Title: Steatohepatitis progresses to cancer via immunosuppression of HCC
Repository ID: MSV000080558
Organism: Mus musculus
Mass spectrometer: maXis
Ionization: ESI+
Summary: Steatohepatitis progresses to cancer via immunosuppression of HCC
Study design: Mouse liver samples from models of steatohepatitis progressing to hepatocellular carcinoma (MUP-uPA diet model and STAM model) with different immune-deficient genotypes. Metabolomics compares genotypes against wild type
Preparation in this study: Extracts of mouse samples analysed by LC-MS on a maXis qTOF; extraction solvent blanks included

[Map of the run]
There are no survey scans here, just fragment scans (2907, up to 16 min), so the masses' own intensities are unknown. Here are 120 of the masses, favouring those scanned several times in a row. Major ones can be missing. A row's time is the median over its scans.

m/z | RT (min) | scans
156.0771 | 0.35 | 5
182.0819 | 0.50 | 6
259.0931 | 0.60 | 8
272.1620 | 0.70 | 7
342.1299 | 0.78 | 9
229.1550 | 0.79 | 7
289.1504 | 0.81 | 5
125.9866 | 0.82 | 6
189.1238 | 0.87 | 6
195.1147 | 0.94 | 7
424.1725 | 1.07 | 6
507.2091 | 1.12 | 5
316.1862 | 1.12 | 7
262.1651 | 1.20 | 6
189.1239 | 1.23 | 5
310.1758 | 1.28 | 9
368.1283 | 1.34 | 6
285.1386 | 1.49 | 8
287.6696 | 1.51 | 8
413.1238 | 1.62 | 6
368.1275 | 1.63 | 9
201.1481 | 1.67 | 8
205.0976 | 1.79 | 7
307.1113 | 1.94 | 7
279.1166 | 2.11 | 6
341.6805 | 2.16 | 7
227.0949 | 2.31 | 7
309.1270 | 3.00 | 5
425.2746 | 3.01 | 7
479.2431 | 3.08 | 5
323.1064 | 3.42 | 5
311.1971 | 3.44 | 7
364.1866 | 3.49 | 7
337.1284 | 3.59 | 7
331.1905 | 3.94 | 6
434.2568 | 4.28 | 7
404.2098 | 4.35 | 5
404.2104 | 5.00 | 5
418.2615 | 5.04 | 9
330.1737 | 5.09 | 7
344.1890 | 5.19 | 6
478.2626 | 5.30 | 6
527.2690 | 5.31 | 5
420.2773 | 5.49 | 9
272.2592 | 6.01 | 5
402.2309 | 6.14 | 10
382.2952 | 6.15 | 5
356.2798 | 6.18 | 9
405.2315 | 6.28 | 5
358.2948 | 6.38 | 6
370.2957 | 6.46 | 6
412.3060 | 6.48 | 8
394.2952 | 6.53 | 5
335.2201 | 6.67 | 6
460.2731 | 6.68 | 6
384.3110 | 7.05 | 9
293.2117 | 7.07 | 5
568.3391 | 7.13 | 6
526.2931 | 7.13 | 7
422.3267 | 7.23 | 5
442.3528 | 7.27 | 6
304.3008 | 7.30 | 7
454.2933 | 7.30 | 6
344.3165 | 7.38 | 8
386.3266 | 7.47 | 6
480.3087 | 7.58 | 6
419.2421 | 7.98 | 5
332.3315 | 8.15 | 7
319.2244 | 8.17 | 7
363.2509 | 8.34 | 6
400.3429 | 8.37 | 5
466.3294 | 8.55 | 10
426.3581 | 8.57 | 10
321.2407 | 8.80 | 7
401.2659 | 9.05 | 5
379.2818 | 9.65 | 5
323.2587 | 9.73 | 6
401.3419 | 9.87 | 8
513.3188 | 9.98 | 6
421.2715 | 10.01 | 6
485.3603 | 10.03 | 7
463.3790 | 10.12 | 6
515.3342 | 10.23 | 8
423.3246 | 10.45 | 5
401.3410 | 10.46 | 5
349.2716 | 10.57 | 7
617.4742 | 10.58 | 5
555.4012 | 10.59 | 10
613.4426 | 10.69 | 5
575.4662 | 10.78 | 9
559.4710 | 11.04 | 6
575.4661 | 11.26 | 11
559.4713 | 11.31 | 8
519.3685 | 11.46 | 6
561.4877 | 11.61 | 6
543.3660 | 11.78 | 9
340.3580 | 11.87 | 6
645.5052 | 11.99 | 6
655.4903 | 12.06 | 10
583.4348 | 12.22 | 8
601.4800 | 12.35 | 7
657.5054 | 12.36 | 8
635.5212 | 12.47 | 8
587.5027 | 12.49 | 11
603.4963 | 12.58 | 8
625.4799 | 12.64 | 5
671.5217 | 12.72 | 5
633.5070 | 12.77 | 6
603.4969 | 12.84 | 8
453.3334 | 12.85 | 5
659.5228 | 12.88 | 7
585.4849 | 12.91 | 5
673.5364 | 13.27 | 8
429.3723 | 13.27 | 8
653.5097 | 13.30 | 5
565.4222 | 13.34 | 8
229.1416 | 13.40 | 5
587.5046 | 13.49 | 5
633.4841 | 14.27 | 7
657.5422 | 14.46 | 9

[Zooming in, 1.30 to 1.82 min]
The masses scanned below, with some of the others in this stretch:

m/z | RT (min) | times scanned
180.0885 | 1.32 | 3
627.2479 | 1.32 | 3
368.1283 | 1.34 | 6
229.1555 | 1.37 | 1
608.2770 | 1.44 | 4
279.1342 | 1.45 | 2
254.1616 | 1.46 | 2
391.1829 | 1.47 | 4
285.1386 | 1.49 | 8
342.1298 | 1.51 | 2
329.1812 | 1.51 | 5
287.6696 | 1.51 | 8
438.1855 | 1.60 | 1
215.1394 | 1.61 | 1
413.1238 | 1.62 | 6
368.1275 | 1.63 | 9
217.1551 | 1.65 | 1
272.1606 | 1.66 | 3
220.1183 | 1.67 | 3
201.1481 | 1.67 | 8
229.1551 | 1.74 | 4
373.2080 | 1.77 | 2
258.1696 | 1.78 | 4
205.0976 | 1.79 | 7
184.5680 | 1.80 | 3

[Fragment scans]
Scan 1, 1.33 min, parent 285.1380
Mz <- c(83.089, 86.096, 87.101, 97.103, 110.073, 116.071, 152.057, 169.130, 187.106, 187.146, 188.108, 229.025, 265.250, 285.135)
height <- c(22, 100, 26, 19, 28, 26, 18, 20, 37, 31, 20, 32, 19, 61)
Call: Fragments with one fitting formula: 116.071 C5H10NO2+, 86.096 C5H12N+. Possible markers: 86.096 (leucine or isoleucine immonium).

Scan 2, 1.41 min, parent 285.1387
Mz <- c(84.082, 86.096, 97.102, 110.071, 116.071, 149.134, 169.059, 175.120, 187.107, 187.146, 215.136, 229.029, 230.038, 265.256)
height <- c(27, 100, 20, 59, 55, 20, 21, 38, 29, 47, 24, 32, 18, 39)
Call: Fragments with one fitting formula: 149.134 C11H17+, 116.071 C5H10NO2+, 97.102 C7H13+, 86.096 C5H12N+, 84.082 C5H10N+. Possible markers: 86.096 (leucine or isoleucine immonium), 84.082 (lysine or pipecolate immonium).

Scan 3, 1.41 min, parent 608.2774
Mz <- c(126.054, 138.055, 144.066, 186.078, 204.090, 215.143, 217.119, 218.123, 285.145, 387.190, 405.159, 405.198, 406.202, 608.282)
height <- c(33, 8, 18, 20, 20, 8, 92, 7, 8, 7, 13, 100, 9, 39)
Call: Tentative composition C24H42N5O13+.
Peak assignments:
- 608.282 C24H42N5O13+ precursor
- 405.198 C16H29N4O8+
- 217.119 C9H17N2O4+
- 215.143 C15H19O+
- 144.066 C6H10NO3+
- 138.055 C7H8NO2+
- 126.054 C6H8NO2+

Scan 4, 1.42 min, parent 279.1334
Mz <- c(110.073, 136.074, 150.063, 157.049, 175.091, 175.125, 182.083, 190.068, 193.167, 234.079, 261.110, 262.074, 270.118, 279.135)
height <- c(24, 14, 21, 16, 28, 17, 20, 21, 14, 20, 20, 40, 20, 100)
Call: Unknown.

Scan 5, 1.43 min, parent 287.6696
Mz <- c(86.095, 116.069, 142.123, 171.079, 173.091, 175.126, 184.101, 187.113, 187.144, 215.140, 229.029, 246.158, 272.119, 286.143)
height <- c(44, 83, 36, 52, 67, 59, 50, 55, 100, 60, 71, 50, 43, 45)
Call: Fragments with one fitting formula: 86.095 C5H12N+. Possible markers: 86.095 (leucine or isoleucine immonium).

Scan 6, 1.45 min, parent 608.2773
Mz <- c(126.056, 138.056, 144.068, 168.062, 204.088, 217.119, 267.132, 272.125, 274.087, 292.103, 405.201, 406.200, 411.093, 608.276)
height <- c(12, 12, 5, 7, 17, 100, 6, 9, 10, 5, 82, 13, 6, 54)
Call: Tentative composition C24H42N5O13+.
Peak assignments:
- 608.276 C24H42N5O13+ precursor
- 406.200 C13H32N3O11+
- 217.119 C9H17N2O4+
- 168.062 C3H10N3O5+
- 138.056 C7H8NO2+
- 126.056 C6H8NO2+

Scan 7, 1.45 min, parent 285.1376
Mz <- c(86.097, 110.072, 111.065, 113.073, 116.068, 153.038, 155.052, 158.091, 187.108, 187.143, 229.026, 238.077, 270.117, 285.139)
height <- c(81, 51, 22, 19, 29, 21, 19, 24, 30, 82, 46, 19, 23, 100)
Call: Fragments with one fitting formula: 86.097 C5H12N+. Possible markers: 86.097 (leucine or isoleucine immonium). Candidate ion formulas, none certain: C12H21N4O2S+, score 0.08.

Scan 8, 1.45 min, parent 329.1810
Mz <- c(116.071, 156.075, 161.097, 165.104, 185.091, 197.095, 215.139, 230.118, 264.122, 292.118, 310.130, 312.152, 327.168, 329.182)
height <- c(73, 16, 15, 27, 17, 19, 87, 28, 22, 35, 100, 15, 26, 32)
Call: Tentative composition C14H25N4O5+. A better scan would help confirm this.
Candidates for C14H24N4O5 [M+H]+, with the chance of each:
- Asn-Val-Pro, CC(C)C(NC(=O)C(N)CC(N)=O)C(=O)N1CCCC1C(=O)O, p=0.10
- Val-Asn-Pro, CC(C)C(N)C(=O)NC(CC(N)=O)C(=O)N1CCCC1C(=O)O, p=0.04
- something else, p=0.86
Peak assignments:
- 329.182 C14H25N4O5+ precursor
- 312.152 C14H22N3O5+
- 215.139 C10H19N2O3+
- 185.091 C8H13N2O3+
- 165.104 C9H13N2O+
- 161.097 C11H13O+
- 156.075 C6H10N3O2+
- 116.071 C5H10NO2+

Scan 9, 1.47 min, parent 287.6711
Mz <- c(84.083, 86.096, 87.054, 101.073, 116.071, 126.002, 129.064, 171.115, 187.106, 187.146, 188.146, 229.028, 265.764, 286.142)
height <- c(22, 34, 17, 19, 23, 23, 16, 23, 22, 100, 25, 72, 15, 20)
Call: Fragments with one fitting formula: 87.054 C3H7N2O+, 86.096 C5H12N+. Possible markers: 86.096 (leucine or isoleucine immonium).

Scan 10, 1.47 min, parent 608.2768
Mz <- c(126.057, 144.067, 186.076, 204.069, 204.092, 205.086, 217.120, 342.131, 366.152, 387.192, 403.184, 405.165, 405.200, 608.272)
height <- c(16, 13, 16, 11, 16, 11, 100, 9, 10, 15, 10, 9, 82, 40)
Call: Tentative composition C24H42N5O13+. A better scan would help confirm this.
Peak assignments:
- 608.272 C24H42N5O13+ precursor
- 405.165 C15H25N4O9+
- 387.192 C21H27N2O5+
- 342.131 C14H20N3O7+
- 217.120 C9H17N2O4+
- 205.086 C12H13O3+
- 144.067 C6H10NO3+

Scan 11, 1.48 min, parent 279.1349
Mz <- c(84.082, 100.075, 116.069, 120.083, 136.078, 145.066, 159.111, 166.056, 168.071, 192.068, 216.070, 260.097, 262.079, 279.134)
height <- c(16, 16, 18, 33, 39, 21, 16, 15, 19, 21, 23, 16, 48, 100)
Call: Tentative composition C14H19N2O4+. A better scan would help confirm this.

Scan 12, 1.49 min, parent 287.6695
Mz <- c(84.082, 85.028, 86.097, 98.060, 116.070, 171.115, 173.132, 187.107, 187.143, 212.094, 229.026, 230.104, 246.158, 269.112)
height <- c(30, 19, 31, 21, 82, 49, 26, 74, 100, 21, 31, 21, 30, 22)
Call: Fragments with one fitting formula: 86.097 C5H12N+, 84.082 C5H10N+. Possible markers: 86.097 (leucine or isoleucine immonium), 84.082 (lysine or pipecolate immonium).

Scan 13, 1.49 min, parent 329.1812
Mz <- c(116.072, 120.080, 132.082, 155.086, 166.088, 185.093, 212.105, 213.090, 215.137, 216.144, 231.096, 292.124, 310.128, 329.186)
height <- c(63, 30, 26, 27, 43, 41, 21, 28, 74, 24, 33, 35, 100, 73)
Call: Fragments with one fitting formula: 155.086 C12H11+, 116.072 C5H10NO2+.

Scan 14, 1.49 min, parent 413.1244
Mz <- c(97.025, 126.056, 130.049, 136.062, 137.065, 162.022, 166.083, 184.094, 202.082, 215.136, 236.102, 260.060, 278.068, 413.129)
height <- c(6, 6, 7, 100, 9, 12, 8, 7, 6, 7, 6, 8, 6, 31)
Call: Ion C15H21N6O6S+, likely [M+H]+ of C15H20N6O6S; structure open. A better scan would help confirm this.
Peak assignments:
- 236.102 C11H14N3O3+
- 202.082 C7H12N3O4+
- 184.094 C4H14N3O5+
- 166.083 C4H12N3O4+
- 162.022 C5H8NO3S+
- 130.049 C5H8NO3+
- 126.056 C6H8NO2+

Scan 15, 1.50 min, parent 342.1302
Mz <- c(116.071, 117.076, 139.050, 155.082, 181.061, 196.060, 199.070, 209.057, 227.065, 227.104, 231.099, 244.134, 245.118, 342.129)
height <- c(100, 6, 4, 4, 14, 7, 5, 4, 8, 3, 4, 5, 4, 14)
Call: Tentative composition C14H20N3O7+.
Candidates, with the chance of each:
- Glu-Asp-Pro, NC(CCC(=O)O)C(=O)NC(CC(=O)O)C(=O)N1CCCC1C(=O)O as [M+H-H2O]+, p=0.09
- O=C(O)CC(NC(=O)C1CCC(=O)N1)C(=O)N1CCCC1C(=O)O as [M+H]+ (in silico), p=0.03
- something else, p=0.88
Peak assignments:
- 342.129 C14H20N3O7+ precursor
- 227.065 C9H11N2O5+
- 199.070 C8H11N2O4+
- 196.060 C9H10NO4+
- 181.061 C8H9N2O3+
- 116.071 C5H10NO2+

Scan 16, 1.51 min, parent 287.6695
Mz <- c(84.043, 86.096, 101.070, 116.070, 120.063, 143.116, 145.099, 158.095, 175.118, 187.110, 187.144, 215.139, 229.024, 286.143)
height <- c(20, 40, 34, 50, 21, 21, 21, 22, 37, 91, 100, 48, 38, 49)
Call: Fragments with one fitting formula: 86.096 C5H12N+. Possible markers: 86.096 (leucine or isoleucine immonium).

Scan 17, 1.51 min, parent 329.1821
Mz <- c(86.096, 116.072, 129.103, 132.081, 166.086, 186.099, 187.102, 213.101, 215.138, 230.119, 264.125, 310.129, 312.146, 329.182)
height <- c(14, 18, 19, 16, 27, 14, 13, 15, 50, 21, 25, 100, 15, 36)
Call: Tentative composition C14H25N4O5+. A better scan would help confirm this.

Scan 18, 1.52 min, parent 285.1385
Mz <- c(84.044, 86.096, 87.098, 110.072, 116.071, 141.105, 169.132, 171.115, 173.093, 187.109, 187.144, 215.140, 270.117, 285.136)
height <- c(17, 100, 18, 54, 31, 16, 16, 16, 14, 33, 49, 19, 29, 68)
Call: Fragments with one fitting formula: 116.071 C5H10NO2+, 86.096 C5H12N+. Possible markers: 86.096 (leucine or isoleucine immonium).

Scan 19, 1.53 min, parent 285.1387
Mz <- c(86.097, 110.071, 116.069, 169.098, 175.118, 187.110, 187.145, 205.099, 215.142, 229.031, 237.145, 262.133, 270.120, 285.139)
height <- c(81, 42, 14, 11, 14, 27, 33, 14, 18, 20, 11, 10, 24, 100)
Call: Fragments with one fitting formula: 116.069 C5H10NO2+, 86.097 C5H12N+. Possible markers: 86.097 (leucine or isoleucine immonium).

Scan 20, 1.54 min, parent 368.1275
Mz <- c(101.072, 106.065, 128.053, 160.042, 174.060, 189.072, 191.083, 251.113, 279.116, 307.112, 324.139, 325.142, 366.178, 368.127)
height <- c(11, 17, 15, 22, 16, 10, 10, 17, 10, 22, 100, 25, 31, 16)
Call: [M+H]+ of C16H21N3O5S; a weak lead is CC1(C)SC(C(NC(=O)C(N)c2ccccc2)C(=O)O)NC1C(=O)O or something close to it. Likely class: Carboxylic acids and derivatives.
Candidates for C16H21N3O5S [M+H]+, with the chance of each:
- CC1(C)SC(C(NC(=O)C(N)c2ccccc2)C(=O)O)NC1C(=O)O, p=0.37
- CC(C)(S)C(NC=C(NC(=O)C(N)c1ccccc1)C(=O)O)C(=O)O, p=0.09
- CC1(C)SC(C(NC(=O)C(N)c2ccccc2)C2OO2)NC1C(=O)O, p=0.04
- something else, p=0.50
Peak assignments:
- 368.127 C16H22N3O5S+ precursor
- 324.139 C15H22N3O3S+
- 307.112 C15H19N2O3S+
- 279.116 C14H19N2O2S+
- 189.072 C12H13S+
- 174.060 C7H12NO2S+
- 160.042 C6H10NO2S+
- 128.053 C6H10NS+
- 106.065 C7H8N+
- 101.072 C4H9N2O+

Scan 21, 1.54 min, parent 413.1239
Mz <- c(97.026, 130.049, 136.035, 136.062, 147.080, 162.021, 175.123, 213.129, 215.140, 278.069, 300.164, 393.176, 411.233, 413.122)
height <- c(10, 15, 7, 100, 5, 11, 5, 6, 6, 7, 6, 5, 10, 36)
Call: Ion C15H21N6O6S+, likely [M+H]+ of C15H20N6O6S; structure open. A better scan would help confirm this.
Peak assignments:
- 413.122 C15H21N6O6S+ precursor
- 175.123 C11H15N2+
- 147.080 C10H11O+
- 136.062 C5H6N5+
- 130.049 C5H8NO3+

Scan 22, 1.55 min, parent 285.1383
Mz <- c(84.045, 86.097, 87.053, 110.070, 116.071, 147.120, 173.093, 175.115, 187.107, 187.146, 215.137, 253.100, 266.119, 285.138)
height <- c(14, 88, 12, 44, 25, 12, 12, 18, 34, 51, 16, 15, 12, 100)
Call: Fragments with one fitting formula: 116.071 C5H10NO2+, 86.097 C5H12N+, 84.045 C4H6NO+. Possible markers: 86.097 (leucine or isoleucine immonium), 84.045 (glutamate or glutamine fragment).

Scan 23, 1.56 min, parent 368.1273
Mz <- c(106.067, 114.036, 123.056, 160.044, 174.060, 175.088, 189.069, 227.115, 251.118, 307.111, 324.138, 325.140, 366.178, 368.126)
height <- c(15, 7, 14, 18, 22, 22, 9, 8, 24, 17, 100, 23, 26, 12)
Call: [M+H]+ of C16H21N3O5S; a weak lead is CC1(C)SC(C(NC(=O)C(N)c2ccccc2)C(=O)O)NC1C(=O)O or something close to it. Likely class: Carboxylic acids and derivatives.
Candidates for C16H21N3O5S [M+H]+, with the chance of each:
- CC1(C)SC(C(NC(=O)C(N)c2ccccc2)C(=O)O)NC1C(=O)O, p=0.37
- CC(C)(S)C(NC=C(NC(=O)C(N)c1ccccc1)C(=O)O)C(=O)O, p=0.09
- CC1(C)SC(C(NC(=O)C(N)c2ccccc2)C2OO2)NC1C(=O)O, p=0.04
- something else, p=0.50
Peak assignments:
- 368.126 C16H22N3O5S+ precursor
- 324.138 C15H22N3O3S+
- 307.111 C15H19N2O3S+
- 175.088 C10H11N2O+
- 174.060 C7H12NO2S+
- 160.044 C6H10NO2S+
- 123.056 C6H7N2O+
- 114.036 C5H8NS+
- 106.067 C4H12NS+

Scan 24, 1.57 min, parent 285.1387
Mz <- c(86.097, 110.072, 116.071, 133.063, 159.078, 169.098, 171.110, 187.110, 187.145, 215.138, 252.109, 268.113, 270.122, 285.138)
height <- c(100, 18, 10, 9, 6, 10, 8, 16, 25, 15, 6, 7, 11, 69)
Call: Fragments with one fitting formula: 116.071 C5H10NO2+, 86.097 C5H12N+. Possible markers: 86.097 (leucine or isoleucine immonium). Candidate ion formulas, none certain: C12H21N4O2S+, score 0.38.

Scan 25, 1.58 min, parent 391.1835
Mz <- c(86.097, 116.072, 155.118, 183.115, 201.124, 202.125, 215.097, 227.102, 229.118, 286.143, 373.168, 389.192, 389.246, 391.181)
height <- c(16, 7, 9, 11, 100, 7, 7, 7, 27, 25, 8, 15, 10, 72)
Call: Tentative composition C15H27N4O8+. This spectrum alone may not be enough to confirm it.
Candidates for C15H26N4O8 [M+H]+, with the chance of each:
- Lys-Asp-Glu, NCCCCC(N)C(=O)NC(CC(=O)O)C(=O)NC(CCC(=O)O)C(=O)O, p=0.09
- Lys-Glu-Asp, NCCCCC(N)C(=O)NC(CCC(=O)O)C(=O)NC(CC(=O)O)C(=O)O, p=0.04
- something else, p=0.87
Peak assignments:
- 391.181 C15H27N4O8+ precursor
- 373.168 C15H25N4O7+
- 286.143 C12H20N3O5+
- 229.118 C10H17N2O4+
- 227.102 C10H15N2O4+
- 215.097 C4H15N4O6+
- 201.124 C9H17N2O3+
- 155.118 C8H15N2O+
- 116.072 C5H10NO2+
- 86.097 C5H12N+

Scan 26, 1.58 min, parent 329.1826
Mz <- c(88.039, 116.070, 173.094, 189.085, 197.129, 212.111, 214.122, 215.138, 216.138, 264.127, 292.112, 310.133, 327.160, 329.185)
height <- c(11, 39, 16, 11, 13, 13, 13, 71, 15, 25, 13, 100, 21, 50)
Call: Tentative composition C14H25N4O5+. A better scan would help confirm this.
Candidates for C14H24N4O5 [M+H]+, with the chance of each:
- Asn-Pro-Val, CC(C)C(NC(=O)C1CCCN1C(=O)C(N)CC(N)=O)C(=O)O, p=0.11
- Asn-Val-Pro, CC(C)C(NC(=O)C(N)CC(N)=O)C(=O)N1CCCC1C(=O)O, p=0.04
- something else, p=0.85
Peak assignments:
- 329.185 C14H25N4O5+ precursor
- 215.138 C10H19N2O3+
- 197.129 C10H17N2O2+
- 189.085 C7H13N2O4+
- 116.070 C5H10NO2+
- 88.039 C3H6NO2+

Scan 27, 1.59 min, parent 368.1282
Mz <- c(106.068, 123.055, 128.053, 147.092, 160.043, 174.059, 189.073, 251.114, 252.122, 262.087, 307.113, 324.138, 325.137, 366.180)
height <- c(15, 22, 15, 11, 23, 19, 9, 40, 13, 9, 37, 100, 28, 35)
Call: [M+H]+ of C16H21N3O5S; a weak lead is CC1(C)SC(C(NC(=O)C(N)c2ccccc2)C(=O)O)NC1C(=O)O or something close to it. Likely class: Carboxylic acids and derivatives.
Candidates for C16H21N3O5S [M+H]+, with the chance of each:
- CC1(C)SC(C(NC(=O)C(N)c2ccccc2)C(=O)O)NC1C(=O)O, p=0.37
- CC(C)(S)C(NC=C(NC(=O)C(N)c1ccccc1)C(=O)O)C(=O)O, p=0.09
- CC1(C)SC(C(NC(=O)C(N)c2ccccc2)C2OO2)NC1C(=O)O, p=0.04
- something else, p=0.50
Peak assignments:
- 324.138 C15H22N3O3S+
- 307.113 C15H19N2O3S+
- 252.122 C13H18NO4+
- 189.073 C12H13S+
- 174.059 C7H12NO2S+
- 160.043 C6H10NO2S+
- 147.092 C9H11N2+
- 128.053 C6H10NS+
- 123.055 C6H7N2O+
- 106.068 C4H12NS+

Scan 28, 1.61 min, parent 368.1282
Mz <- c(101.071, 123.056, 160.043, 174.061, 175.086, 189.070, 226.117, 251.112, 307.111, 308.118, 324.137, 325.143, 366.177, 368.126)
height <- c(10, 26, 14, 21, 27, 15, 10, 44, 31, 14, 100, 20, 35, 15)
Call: [M+H]+ of C16H21N3O5S; a weak lead is CC1(C)SC(C(NC(=O)C(N)c2ccccc2)C(=O)O)NC1C(=O)O or something close to it. Likely class: Carboxylic acids and derivatives.
Candidates for C16H21N3O5S [M+H]+, with the chance of each:
- CC1(C)SC(C(NC(=O)C(N)c2ccccc2)C(=O)O)NC1C(=O)O, p=0.37
- CC(C)(S)C(NC=C(NC(=O)C(N)c1ccccc1)C(=O)O)C(=O)O, p=0.09
- CC1(C)SC(C(NC(=O)C(N)c2ccccc2)C2OO2)NC1C(=O)O, p=0.04
- something else, p=0.50
Peak assignments:
- 368.126 C16H22N3O5S+ precursor
- 324.137 C15H22N3O3S+
- 307.111 C15H19N2O3S+
- 251.112 C14H19O2S+
- 226.117 C10H16N3O3+
- 175.086 C10H11N2O+
- 160.043 C6H10NO2S+
- 123.056 C6H7N2O+
- 101.071 C4H9N2O+

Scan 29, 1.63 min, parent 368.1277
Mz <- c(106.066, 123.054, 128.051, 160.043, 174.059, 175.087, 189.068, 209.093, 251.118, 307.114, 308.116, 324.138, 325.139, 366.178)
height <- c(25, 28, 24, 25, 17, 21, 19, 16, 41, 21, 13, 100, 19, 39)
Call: [M+H]+ of C16H21N3O5S; a weak lead is CC1(C)SC(C(NC(=O)C(N)c2ccccc2)C(=O)O)NC1C(=O)O or something close to it. Likely class: Carboxylic acids and derivatives.
Candidates for C16H21N3O5S [M+H]+, with the chance of each:
- CC1(C)SC(C(NC(=O)C(N)c2ccccc2)C(=O)O)NC1C(=O)O, p=0.37
- CC(C)(S)C(NC=C(NC(=O)C(N)c1ccccc1)C(=O)O)C(=O)O, p=0.09
- CC1(C)SC(C(NC(=O)C(N)c2ccccc2)C2OO2)NC1C(=O)O, p=0.04
- something else, p=0.50
Peak assignments:
- 324.138 C15H22N3O3S+
- 307.114 C15H19N2O3S+
- 175.087 C10H11N2O+
- 174.059 C7H12NO2S+
- 160.043 C6H10NO2S+
- 128.051 C6H10NS+
- 123.054 C6H7N2O+
- 106.066 C7H8N+

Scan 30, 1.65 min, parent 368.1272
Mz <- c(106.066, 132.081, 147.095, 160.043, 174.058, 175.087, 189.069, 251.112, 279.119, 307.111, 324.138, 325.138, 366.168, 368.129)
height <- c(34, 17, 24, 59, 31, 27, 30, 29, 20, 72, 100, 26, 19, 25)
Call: Ion C16H22N3O5S+, likely [M+H]+ of C16H21N3O5S; structure open. Likely class: Carboxylic acids and derivatives.
Candidates for C16H21N3O5S [M+H]+, with the chance of each:
- CC1(C)SC(C(NC(=O)C(N)c2ccccc2)C(=O)O)NC1C(=O)O, p=0.51
- something else, p=0.49
Peak assignments:
- 368.129 C16H22N3O5S+ precursor
- 324.138 C15H22N3O3S+
- 307.111 C15H19N2O3S+
- 279.119 C14H19N2O2S+
- 251.112 C14H19O2S+
- 175.087 C10H11N2O+
- 174.058 C7H12NO2S+
- 160.043 C6H10NO2S+
- 147.095 C6H15N2S+
- 132.081 C9H10N+
- 106.066 C7H8N+

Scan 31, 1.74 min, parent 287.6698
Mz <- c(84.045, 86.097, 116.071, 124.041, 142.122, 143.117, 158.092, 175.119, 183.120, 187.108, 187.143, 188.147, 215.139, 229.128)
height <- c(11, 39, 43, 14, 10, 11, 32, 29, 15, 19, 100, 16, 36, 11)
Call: Fragments with one fitting formula: 86.097 C5H12N+, 84.045 C4H6NO+. Possible markers: 86.097 (leucine or isoleucine immonium).

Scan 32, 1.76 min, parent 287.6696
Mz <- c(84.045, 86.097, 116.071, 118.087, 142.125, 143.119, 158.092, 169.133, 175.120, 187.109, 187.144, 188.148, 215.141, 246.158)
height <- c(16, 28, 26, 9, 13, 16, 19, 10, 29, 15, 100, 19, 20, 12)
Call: Fragments with one fitting formula: 86.097 C5H12N+, 84.045 C4H6NO+. Possible markers: 86.097 (leucine or isoleucine immonium), 84.045 (glutamate or glutamine fragment).

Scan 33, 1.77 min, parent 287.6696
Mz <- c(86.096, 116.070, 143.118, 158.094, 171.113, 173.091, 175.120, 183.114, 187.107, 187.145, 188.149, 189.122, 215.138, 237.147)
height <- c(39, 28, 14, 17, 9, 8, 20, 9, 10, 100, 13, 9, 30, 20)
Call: Fragments with one fitting formula: 86.096 C5H12N+. Possible markers: 86.096 (leucine or isoleucine immonium).

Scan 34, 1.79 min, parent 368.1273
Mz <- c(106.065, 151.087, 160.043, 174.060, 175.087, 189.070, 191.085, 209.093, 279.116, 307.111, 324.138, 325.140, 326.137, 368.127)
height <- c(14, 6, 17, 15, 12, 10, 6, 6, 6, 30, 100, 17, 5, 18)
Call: [M+H]+ of C16H21N3O5S; a weak lead is CC1(C)SC(C(NC(=O)C(N)c2ccccc2)C(=O)O)NC1C(=O)O or something close to it. Likely class: Carboxylic acids and derivatives.
Peak assignments:
- 368.127 C16H22N3O5S+ precursor
- 324.138 C15H22N3O3S+
- 307.111 C15H19N2O3S+
- 279.116 C14H19N2O2S+
- 209.093 C10H13N2O3+
- 175.087 C10H11N2O+
- 174.060 C7H12NO2S+
- 160.043 C6H10NO2S+
- 151.087 C8H11N2O+
- 106.065 C7H8N+

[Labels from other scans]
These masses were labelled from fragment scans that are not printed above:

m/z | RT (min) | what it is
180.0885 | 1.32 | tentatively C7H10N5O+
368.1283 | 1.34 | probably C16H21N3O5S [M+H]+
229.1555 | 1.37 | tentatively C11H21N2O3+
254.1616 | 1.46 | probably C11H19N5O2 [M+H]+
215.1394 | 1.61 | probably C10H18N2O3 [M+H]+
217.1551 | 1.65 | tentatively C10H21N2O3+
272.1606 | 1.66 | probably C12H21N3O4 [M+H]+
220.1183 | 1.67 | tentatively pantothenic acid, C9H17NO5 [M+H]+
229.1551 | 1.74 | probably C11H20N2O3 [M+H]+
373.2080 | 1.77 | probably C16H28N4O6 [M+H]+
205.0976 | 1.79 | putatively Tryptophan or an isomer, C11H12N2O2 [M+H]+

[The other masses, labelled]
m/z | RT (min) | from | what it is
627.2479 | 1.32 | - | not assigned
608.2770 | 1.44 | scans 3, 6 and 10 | tentatively C24H42N5O13+
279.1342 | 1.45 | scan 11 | tentatively C14H19N2O4+
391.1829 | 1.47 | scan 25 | tentatively C15H27N4O8+
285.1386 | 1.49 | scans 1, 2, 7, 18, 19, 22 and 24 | not assigned
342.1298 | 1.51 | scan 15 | tentatively C14H20N3O7+
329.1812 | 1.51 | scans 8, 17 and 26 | tentatively C14H25N4O5+
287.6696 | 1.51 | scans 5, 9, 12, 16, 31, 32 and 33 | not assigned
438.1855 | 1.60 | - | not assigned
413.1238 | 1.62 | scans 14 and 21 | probably C15H20N6O6S [M+H]+
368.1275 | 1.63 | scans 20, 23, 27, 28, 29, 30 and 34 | tentatively CC1(C)SC(C(NC(=O)C(N)c2ccccc2)C(=O)O)NC1C(=O)O or an isomer, C16H21N3O5S [M+H]+
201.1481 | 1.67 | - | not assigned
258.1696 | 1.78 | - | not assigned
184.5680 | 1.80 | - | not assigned